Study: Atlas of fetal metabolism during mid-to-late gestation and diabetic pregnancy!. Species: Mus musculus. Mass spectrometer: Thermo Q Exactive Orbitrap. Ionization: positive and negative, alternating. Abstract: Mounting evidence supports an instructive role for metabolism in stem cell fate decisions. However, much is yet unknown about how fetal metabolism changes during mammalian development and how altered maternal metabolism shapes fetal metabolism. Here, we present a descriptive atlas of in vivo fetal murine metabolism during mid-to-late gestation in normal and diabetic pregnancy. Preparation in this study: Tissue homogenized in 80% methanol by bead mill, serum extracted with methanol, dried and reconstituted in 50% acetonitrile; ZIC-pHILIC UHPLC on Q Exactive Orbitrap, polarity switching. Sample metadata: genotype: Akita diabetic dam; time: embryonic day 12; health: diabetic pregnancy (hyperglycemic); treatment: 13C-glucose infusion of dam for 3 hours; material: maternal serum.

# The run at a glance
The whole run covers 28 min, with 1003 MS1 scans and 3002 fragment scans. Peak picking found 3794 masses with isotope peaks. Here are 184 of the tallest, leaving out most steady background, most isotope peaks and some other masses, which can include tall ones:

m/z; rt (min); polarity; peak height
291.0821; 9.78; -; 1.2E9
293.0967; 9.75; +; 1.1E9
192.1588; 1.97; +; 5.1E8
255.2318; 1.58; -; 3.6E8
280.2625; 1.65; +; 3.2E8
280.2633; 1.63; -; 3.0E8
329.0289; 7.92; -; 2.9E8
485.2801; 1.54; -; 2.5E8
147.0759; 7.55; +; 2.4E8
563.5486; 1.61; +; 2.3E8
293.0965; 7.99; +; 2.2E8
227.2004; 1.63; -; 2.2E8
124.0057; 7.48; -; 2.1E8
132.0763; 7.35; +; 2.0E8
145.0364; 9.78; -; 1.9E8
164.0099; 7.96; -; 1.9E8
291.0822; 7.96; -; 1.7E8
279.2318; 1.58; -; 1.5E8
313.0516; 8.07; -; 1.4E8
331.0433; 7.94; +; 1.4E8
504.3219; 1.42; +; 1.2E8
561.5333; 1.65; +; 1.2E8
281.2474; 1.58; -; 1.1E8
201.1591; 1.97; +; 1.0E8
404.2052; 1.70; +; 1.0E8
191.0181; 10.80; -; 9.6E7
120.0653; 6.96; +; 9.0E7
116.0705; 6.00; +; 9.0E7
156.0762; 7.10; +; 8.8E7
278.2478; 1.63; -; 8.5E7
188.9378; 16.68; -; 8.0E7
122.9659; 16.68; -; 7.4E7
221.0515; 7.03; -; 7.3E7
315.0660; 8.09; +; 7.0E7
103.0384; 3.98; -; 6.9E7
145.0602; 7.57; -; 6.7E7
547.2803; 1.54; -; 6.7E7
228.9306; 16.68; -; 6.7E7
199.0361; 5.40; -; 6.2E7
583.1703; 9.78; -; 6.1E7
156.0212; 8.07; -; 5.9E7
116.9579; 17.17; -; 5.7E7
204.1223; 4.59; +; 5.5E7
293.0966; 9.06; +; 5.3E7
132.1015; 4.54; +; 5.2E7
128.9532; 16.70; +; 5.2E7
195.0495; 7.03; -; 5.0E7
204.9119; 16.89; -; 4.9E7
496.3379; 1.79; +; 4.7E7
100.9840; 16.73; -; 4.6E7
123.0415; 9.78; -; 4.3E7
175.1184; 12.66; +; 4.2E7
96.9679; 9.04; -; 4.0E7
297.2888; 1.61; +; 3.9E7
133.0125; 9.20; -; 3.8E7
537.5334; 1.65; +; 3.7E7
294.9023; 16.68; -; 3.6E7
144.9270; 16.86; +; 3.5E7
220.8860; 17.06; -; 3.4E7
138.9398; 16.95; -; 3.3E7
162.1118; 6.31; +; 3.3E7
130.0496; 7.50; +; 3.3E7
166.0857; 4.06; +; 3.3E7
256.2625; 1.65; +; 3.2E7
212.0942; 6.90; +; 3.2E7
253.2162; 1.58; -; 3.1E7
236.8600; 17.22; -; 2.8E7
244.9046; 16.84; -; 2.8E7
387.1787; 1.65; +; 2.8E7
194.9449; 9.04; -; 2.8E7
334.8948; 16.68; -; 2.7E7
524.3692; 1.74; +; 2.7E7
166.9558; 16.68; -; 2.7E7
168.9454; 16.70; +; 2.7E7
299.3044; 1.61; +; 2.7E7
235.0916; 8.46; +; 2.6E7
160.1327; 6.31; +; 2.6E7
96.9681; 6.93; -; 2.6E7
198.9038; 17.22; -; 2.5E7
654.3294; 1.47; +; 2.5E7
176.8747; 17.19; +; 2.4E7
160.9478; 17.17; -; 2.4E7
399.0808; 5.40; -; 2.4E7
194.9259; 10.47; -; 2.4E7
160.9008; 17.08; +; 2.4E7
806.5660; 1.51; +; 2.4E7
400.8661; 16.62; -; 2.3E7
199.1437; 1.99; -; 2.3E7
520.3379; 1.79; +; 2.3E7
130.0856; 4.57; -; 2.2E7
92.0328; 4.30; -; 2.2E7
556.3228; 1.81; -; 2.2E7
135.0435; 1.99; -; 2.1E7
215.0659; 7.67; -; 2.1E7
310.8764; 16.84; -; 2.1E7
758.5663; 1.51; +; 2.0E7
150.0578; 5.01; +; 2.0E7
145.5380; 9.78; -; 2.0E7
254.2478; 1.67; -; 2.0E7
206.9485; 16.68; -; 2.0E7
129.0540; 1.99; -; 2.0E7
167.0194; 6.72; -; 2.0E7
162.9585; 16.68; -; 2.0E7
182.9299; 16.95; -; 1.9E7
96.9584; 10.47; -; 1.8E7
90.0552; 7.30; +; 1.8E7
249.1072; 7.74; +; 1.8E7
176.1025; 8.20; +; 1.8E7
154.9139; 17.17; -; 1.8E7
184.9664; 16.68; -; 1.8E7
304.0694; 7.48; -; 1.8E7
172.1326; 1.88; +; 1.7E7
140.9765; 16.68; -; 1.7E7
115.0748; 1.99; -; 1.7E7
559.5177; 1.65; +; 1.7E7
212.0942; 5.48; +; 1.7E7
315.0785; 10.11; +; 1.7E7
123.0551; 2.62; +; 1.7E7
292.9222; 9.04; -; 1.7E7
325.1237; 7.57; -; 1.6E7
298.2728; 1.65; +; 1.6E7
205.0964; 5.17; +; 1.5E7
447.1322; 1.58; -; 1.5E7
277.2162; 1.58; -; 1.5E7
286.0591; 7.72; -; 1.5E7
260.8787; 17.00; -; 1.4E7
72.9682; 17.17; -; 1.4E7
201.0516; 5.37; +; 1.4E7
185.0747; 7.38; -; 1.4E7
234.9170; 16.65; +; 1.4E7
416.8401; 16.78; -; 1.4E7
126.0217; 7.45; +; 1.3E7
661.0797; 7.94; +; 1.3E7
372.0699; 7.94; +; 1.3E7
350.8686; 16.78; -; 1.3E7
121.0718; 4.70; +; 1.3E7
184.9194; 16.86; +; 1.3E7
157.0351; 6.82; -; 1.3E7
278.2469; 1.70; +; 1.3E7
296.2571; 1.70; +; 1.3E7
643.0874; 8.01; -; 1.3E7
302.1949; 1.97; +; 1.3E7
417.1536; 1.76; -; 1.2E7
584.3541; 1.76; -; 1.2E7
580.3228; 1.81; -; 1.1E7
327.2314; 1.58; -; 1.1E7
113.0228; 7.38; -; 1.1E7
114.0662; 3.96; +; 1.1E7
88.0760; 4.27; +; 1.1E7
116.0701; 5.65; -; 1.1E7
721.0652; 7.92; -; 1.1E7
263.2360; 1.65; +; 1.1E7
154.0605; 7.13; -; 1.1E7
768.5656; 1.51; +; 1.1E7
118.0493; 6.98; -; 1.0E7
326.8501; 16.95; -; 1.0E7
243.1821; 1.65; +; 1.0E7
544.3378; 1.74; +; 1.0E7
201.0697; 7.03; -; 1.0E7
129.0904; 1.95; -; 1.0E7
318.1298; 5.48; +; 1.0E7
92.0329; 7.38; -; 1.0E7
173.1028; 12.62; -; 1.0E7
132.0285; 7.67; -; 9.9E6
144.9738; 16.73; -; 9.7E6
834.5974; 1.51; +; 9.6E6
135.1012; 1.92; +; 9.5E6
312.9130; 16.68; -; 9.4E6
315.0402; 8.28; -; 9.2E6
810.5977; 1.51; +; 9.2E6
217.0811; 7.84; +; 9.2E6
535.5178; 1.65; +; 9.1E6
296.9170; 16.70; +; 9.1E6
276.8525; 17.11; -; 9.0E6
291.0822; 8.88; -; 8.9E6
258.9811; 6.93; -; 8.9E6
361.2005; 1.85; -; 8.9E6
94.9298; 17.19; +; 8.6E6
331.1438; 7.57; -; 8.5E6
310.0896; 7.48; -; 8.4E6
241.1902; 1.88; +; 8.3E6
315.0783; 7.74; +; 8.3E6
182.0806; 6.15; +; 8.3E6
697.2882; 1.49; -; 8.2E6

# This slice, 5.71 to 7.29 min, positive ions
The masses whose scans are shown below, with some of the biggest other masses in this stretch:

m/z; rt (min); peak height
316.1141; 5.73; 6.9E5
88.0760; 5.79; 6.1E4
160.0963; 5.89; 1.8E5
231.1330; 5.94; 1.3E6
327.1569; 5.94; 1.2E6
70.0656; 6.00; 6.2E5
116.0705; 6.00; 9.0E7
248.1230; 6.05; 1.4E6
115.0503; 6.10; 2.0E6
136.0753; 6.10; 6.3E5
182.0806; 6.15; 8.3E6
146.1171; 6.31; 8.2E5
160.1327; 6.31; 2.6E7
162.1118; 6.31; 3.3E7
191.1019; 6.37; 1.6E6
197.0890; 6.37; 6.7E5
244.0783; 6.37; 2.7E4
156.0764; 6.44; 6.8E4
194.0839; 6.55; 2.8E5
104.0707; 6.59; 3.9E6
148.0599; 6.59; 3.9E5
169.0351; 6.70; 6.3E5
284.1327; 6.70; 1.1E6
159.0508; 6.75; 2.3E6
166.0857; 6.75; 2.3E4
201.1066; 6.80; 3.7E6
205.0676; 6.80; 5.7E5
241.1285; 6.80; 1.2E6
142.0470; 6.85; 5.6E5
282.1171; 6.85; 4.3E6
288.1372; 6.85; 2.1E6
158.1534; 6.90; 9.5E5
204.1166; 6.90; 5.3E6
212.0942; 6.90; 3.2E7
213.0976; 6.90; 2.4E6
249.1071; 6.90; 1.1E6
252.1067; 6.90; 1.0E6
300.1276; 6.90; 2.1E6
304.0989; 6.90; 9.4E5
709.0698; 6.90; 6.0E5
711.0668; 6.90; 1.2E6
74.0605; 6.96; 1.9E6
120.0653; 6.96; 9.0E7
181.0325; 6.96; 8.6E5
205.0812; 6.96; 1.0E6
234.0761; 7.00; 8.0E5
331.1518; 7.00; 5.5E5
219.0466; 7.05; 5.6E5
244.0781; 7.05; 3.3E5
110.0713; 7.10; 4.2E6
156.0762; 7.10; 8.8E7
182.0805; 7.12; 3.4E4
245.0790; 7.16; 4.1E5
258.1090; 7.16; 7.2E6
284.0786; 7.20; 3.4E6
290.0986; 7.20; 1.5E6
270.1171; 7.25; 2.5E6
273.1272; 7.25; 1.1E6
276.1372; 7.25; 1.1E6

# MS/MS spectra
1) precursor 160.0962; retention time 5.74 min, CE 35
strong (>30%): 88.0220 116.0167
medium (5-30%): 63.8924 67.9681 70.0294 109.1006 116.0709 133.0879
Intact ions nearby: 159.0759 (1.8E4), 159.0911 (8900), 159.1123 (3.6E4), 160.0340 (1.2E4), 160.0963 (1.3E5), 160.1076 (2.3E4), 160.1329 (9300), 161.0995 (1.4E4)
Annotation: Composition C7H14NO3+; not identified further. A better scan would help confirm this. Much of the strong signal is not assigned to this ion.

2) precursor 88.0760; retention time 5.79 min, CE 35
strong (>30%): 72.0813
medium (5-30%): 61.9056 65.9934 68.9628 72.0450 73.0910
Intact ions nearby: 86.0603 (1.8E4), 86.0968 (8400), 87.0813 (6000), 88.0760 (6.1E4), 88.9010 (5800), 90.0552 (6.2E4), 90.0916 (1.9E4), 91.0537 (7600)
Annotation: Composition C4H10NO+; not identified further. A better scan would help confirm this.

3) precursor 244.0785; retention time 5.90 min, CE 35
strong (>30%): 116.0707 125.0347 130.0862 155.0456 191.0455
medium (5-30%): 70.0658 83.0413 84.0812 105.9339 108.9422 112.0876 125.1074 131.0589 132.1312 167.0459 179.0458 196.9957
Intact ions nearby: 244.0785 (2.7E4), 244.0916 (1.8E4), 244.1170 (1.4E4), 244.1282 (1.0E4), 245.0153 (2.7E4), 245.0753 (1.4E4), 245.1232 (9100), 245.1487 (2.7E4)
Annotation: Best ion formula, uncertain: C8H15NNaO6+. Another ion of the same compound would help confirm this. Much of the strong signal is not assigned to this ion. The spectrum may be mixed.

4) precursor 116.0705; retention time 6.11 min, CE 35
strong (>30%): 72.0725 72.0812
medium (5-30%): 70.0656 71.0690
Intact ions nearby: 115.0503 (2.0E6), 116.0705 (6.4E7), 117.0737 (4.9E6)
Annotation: [M+H]+ of C5H9NO2; best candidate, uncertain: Proline, O=C(O)C1CCCN1.
Assigned peaks:
- 70.0656 C4H8N+
- 72.0812 C4H10N+
Chance of each structure for C5H9NO2 [M+H]+:
- 0.61 Proline, O=C(O)C1CCCN1
- 0.39 not listed

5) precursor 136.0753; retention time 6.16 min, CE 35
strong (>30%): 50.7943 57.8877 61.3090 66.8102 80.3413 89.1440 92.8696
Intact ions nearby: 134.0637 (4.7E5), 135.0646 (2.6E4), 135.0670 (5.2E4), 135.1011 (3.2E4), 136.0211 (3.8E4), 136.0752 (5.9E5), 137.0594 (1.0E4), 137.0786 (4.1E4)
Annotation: Composition C8H10NO+; not identified further. A better scan would help confirm this. Much of the strong signal is not assigned to this ion.

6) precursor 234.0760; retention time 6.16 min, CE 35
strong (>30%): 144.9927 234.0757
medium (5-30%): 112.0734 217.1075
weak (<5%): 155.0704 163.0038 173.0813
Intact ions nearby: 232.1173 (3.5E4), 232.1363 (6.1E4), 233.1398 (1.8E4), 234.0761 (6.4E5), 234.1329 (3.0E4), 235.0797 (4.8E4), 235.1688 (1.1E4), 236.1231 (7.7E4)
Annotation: [M+Na]+ of C7H17NO4S; best candidate, uncertain: C[N+](C)(CCO)CCCS(=O)(=O)[O-].
Assigned peaks:
- 112.0734 C4H11NNaO+
- 144.9927 C3H6NaO3S+
- 163.0038 C3H8NaO4S+
- 234.0757 C7H17NNaO4S+ precursor
Chance of each structure for C7H17NO4S [M+Na]+:
- 0.58 C[N+](C)(CCO)CCCS(=O)(=O)[O-]
- 0.42 not listed

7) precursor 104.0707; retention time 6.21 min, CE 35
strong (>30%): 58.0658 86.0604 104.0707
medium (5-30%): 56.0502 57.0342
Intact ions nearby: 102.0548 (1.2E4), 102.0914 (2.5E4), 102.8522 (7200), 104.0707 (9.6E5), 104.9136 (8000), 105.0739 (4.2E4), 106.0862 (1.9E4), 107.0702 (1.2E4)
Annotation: [M+H]+ of C4H9NO2; best candidate, uncertain: 3-aminoisobutanoic acid, CC(CN)C(=O)O.
Assigned peaks:
- 56.0502 C3H6N+
- 57.0342 C3H5O+
- 58.0658 C3H8N+
- 86.0604 C4H8NO+
- 104.0707 C4H10NO2+ precursor
Chance of each structure for C4H9NO2 [M+H]+:
- 0.70 3-aminoisobutanoic acid, CC(CN)C(=O)O
- 0.30 not listed

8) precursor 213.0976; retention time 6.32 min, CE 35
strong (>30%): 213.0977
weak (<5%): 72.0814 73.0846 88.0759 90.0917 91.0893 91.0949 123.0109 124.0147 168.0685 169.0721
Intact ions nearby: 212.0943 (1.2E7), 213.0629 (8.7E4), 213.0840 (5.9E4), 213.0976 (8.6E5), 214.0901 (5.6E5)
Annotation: Composition C7H18NO4S+; not identified further. What was isolated is the M+1 isotope of that ion.

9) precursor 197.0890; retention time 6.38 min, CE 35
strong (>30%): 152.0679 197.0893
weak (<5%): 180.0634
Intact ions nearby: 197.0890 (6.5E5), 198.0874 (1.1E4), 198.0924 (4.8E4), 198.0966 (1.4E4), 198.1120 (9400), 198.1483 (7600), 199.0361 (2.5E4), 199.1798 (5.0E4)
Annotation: Likely formula C7H14N2O3 ([M+Na]+, ion C7H14N2NaO3+). A better scan would help confirm this.
Assigned peaks:
- 152.0679 C6H11NNaO2+
- 197.0893 C7H14N2NaO3+ precursor
Chance of each structure for C7H14N2O3 [M+Na]+:
- 0.16 N-epsilon-Formyl-L-lysine, NC(CCCCNC=O)C(=O)O
- 0.84 not listed

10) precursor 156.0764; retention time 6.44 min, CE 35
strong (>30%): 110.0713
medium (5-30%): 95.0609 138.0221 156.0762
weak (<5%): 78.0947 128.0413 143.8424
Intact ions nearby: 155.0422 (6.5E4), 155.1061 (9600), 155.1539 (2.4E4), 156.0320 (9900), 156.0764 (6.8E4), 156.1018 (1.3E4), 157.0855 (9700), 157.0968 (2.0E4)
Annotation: [M+H]+ of C6H9N3O2; best candidate, uncertain: histidine, NC(Cc1c[nH]cn1)C(=O)O.
Assigned peaks:
- 95.0609 C5H7N2+
- 110.0713 C5H8N3+
- 156.0762 C6H10N3O2+ precursor
Chance of each structure for C6H9N3O2 [M+H]+:
- 0.53 histidine, NC(Cc1c[nH]cn1)C(=O)O
- 0.47 not listed

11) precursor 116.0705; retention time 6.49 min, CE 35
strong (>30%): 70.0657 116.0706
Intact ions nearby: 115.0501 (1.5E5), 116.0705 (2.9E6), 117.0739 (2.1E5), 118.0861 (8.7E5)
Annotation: Likely Proline, O=C(O)C1CCCN1 (C5H9NO2, [M+H]+). Likely class: Carboxylic acids and derivatives. A better scan would help confirm this.
Assigned peaks:
- 70.0657 C4H8N+ pyrrolinium (proline/pyrrolidine immonium)
- 116.0706 C5H10NO2+ precursor
Chance of each structure for C5H9NO2 [M+H]+:
- 0.84 Proline, O=C(O)C1CCCN1
- 0.16 not listed

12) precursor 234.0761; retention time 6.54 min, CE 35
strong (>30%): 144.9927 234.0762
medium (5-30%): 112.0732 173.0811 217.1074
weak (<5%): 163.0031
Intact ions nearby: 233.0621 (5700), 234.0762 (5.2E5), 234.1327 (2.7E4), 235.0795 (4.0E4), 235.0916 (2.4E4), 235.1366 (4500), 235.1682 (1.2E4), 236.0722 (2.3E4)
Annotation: [M+Na]+ of C7H17NO4S; best candidate, uncertain: C[N+](C)(CCO)CCCS(=O)(=O)[O-].
Assigned peaks:
- 112.0732 C4H11NNaO+
- 144.9927 C3H6NaO3S+
- 234.0762 C7H17NNaO4S+ precursor
Chance of each structure for C7H17NO4S [M+Na]+:
- 0.59 C[N+](C)(CCO)CCCS(=O)(=O)[O-]
- 0.41 not listed

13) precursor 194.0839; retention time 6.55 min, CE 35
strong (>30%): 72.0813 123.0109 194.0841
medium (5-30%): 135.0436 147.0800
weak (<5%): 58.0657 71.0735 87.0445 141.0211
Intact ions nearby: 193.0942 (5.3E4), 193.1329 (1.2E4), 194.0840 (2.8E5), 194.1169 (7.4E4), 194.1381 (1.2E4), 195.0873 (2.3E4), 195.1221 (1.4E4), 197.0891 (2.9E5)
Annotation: Best ion formula, uncertain: C7H16NO3S+.
Assigned peaks:
- 72.0813 C4H10N+
- 87.0445 C4H7O2+
- 123.0109 C3H7O3S+
- 194.0841 C7H16NO3S+ precursor

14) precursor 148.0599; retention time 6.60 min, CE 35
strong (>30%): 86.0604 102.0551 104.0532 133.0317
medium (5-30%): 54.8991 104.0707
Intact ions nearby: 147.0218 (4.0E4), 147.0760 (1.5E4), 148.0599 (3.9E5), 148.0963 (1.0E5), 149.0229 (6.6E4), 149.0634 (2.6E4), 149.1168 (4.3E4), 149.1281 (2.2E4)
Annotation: Likely formula C5H9NO4 ([M+H]+, ion C5H10NO4+). Much of the strong signal is not assigned to this ion.

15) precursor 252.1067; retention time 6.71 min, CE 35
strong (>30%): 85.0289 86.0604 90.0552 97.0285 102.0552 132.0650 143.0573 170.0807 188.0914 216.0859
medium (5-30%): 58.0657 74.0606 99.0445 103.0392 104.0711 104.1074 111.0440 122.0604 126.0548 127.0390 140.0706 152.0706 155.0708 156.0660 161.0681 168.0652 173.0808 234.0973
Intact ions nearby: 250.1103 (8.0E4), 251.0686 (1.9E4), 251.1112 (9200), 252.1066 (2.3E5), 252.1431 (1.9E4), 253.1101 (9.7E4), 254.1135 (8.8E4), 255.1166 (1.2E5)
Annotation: Precursor loses H2O to 234.0973, 2 H2O to 216.0859, CH2O2 + H2O to 188.0914, C6H10O5 to 90.0552. By mass alone: 132.0650 C5H10NO3+, 122.0604 C7H8NO+, 104.1074 C5H14NO+, 104.0711 C4H10NO2+, 103.0392 C4H7O3+, 102.0552 C4H8NO2+, 99.0445 C5H7O2+, 90.0552 C3H8NO2+, 86.0604 C4H8NO+, 85.0289 C4H5O2+, 74.0606 C3H8NO+, 58.0657 C3H8N+. Commonly read as 104.1074 (choline), though other structures fit.

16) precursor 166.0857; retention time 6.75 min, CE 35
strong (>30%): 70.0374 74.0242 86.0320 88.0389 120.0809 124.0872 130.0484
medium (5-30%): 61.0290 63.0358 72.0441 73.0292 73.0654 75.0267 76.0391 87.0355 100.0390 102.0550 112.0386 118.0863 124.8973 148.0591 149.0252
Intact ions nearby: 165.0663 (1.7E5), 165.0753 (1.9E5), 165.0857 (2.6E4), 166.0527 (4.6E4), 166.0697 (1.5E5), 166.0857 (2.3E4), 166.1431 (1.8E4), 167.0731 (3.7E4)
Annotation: Likely formula C9H11NO2 ([M+H]+, ion C9H12NO2+). The spectrum may be mixed.
Assigned peaks:
- 61.0290 C2H5O2+
- 72.0441 C3H6NO+
- 73.0292 C3H5O2+
- 73.0654 C4H9O+
- 74.0242 C2H4NO2+
- 76.0391 C2H6NO2+
- 88.0389 C3H6NO2+
- 100.0390 C4H6NO2+
- 102.0550 C4H8NO2+
- 112.0386 C5H6NO2+
- 120.0809 C8H10N+
Chance of each structure for C9H11NO2 [M+H]+:
- 0.27 Phenylalanine, NC(Cc1ccccc1)C(=O)O
- 0.73 not listed

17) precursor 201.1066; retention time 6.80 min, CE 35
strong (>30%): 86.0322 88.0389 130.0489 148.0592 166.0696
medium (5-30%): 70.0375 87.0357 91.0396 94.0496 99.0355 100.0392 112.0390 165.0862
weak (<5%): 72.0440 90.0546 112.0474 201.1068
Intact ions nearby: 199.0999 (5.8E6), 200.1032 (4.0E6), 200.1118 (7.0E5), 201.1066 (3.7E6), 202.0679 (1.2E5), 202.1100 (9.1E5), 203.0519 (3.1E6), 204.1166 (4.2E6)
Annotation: Precursor loses H2O + NH3 to 166.0696.

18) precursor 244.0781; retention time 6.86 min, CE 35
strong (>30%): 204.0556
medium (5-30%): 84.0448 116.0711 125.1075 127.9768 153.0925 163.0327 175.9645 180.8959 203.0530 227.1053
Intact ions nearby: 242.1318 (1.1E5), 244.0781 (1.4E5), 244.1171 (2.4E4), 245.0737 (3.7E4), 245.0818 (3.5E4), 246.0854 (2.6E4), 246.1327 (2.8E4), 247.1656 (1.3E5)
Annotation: By mass alone: 116.0711 C5H10NO2+, 84.0448 C4H6NO+.

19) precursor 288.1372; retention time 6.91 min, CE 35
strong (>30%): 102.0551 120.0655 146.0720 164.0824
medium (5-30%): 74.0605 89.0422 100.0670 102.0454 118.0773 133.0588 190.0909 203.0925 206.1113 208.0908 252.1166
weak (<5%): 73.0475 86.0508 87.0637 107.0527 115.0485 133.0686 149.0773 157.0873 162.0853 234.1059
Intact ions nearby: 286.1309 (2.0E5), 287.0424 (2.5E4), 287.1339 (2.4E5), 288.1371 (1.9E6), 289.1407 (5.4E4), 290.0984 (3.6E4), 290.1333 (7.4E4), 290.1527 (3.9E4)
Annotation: Tentative formulas, best first: C12H22N3O3S+, score 0.68. The first would be C12H21N3O3S as [M+H]+. Assuming C12H22N3O3S+: fragment formulas: 252.1166 C12H18N3OS+, 208.0908 C10H14N3S+, 164.0824 C8H10N3O+, 146.0720 C8H8N3+, 133.0686 C6H13OS+, 120.0655 C4H10NO3+, 107.0527 C4H11OS+, 102.0551 C4H8NO2+, 89.0422 C4H9S+, 74.0605 C3H8NO+. Precursor loses 2 H2O to 252.1166.

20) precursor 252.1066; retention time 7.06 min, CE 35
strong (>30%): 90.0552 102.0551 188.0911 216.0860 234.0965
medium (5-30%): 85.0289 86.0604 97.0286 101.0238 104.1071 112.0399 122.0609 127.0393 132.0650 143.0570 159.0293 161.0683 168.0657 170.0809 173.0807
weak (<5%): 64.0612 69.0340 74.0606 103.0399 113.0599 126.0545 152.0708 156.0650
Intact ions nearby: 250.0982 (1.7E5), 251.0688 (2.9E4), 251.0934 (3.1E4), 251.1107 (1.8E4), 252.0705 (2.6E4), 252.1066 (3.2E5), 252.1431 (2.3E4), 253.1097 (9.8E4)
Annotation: Precursor loses H2O to 234.0965, 2 H2O to 216.0860, CH2O2 + H2O to 188.0911, C6H10O5 to 90.0552. By mass alone: 132.0650 C5H10NO3+, 122.0609 C7H8NO+, 112.0399 C5H6NO2+, 104.1071 C5H14NO+, 102.0551 C4H8NO2+, 101.0238 C4H5O3+, 90.0552 C3H8NO2+, 86.0604 C4H8NO+, 85.0289 C4H5O2+.

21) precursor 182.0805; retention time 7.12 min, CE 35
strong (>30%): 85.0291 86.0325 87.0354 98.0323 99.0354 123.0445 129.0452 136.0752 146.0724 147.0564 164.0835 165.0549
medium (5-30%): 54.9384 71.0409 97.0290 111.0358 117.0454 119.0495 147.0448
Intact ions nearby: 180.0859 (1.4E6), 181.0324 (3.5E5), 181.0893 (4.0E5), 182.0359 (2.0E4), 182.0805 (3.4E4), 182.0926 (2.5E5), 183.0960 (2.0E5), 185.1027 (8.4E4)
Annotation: Composition C9H12NO3+; not identified further. Much of the strong signal is not assigned to this ion. The spectrum may be mixed.

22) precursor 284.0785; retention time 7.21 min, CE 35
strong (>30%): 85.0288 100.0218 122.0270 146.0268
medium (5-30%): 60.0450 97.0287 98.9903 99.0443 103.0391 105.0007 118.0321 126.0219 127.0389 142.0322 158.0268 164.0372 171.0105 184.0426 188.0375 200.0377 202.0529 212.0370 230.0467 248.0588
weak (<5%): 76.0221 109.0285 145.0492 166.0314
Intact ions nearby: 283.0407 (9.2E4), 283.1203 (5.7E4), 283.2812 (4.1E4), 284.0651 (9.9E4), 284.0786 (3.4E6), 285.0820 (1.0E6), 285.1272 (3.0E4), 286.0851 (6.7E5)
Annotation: Precursor loses C6H10O5 to 122.0270. By mass alone: 103.0391 C4H7O3+, 85.0288 C4H5O2+, 60.0450 C2H6NO+.

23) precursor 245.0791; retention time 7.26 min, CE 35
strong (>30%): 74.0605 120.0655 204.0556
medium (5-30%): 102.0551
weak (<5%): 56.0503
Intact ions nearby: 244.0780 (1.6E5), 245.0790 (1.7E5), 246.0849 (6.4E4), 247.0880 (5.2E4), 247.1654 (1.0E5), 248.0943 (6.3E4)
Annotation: By mass alone: 120.0655 C4H10NO3+, 102.0551 C4H8NO2+, 74.0605 C3H8NO+.

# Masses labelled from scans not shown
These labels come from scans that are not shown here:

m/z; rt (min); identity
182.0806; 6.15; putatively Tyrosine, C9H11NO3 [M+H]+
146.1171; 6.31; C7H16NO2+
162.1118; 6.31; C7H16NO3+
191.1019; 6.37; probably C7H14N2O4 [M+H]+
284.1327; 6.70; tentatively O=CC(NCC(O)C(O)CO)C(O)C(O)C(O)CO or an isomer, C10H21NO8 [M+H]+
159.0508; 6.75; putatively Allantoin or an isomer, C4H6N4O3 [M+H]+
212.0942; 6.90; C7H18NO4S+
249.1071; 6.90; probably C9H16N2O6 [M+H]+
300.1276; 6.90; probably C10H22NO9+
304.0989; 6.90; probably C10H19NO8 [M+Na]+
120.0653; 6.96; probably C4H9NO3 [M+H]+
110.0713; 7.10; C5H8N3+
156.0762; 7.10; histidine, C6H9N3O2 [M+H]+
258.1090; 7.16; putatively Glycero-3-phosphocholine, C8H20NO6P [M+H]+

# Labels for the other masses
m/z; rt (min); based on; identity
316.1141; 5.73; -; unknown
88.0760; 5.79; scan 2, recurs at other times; probably C4H10NO+ (perhaps background, or a peak's tail)
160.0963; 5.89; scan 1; probably C7H14NO3+ (the spectrum may be mixed)
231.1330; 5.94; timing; probably [2M+H]+ of the molecule that gives 116.0705 (likely Proline)
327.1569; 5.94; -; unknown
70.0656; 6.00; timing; probably an in-source fragment of the molecule that gives 116.0705 (likely Proline)
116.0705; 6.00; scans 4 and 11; likely Proline, C5H9NO2 [M+H]+
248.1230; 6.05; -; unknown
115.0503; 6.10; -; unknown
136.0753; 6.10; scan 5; probably C8H10NO+ (the spectrum may be mixed)
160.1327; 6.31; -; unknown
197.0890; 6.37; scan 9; probably C7H14N2O3 [M+Na]+
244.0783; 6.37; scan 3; tentatively C8H15NNaO6+ (the spectrum may be mixed)
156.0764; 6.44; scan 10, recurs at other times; tentatively histidine, C6H9N3O2 [M+H]+ (perhaps background, or a peak's tail)
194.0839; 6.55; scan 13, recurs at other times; tentatively C7H16NO3S+ (perhaps background, or a peak's tail)
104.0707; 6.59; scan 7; tentatively 3-aminoisobutanoic acid, C4H9NO2 [M+H]+
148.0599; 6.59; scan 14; probably C5H9NO4 [M+H]+ (the spectrum may be mixed)
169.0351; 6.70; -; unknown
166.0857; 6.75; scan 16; probably C9H11NO2 [M+H]+ (the spectrum may be mixed)
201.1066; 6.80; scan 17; unknown
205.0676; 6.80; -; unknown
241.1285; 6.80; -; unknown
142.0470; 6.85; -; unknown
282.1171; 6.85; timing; probably [M+H]+ of the molecule that gives 304.0989 (C10H19NO8)
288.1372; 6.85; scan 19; unknown
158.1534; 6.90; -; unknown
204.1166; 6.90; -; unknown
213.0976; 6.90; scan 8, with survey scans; probably an isotope peak of 212.0942
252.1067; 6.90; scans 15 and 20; unknown
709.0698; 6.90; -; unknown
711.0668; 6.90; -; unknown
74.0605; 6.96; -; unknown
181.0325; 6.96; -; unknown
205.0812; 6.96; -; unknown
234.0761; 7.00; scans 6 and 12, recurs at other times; tentatively C[N+](C)(CCO)CCCS(=O)(=O)[O-], C7H17NO4S [M+Na]+, usually a lab contaminant (perhaps background, or a peak's tail)
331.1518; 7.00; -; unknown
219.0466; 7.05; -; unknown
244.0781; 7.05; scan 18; unknown
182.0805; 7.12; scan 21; probably C9H12NO3+ (the spectrum may be mixed)
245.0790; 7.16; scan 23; unknown
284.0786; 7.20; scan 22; unknown
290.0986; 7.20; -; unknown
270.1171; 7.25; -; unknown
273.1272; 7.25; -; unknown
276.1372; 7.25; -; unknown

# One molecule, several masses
- At 6.00 min, 3 masses probably come from one molecule, likely Proline (C5H9NO2): 116.0705 [M+H]+, 231.1330 [2M+H]+ and 70.0656 fragment.
- At 6.90 min, 2 masses probably come from one molecule, C10H19NO8: 304.0989 [M+Na]+ and 282.1171 [M+H]+.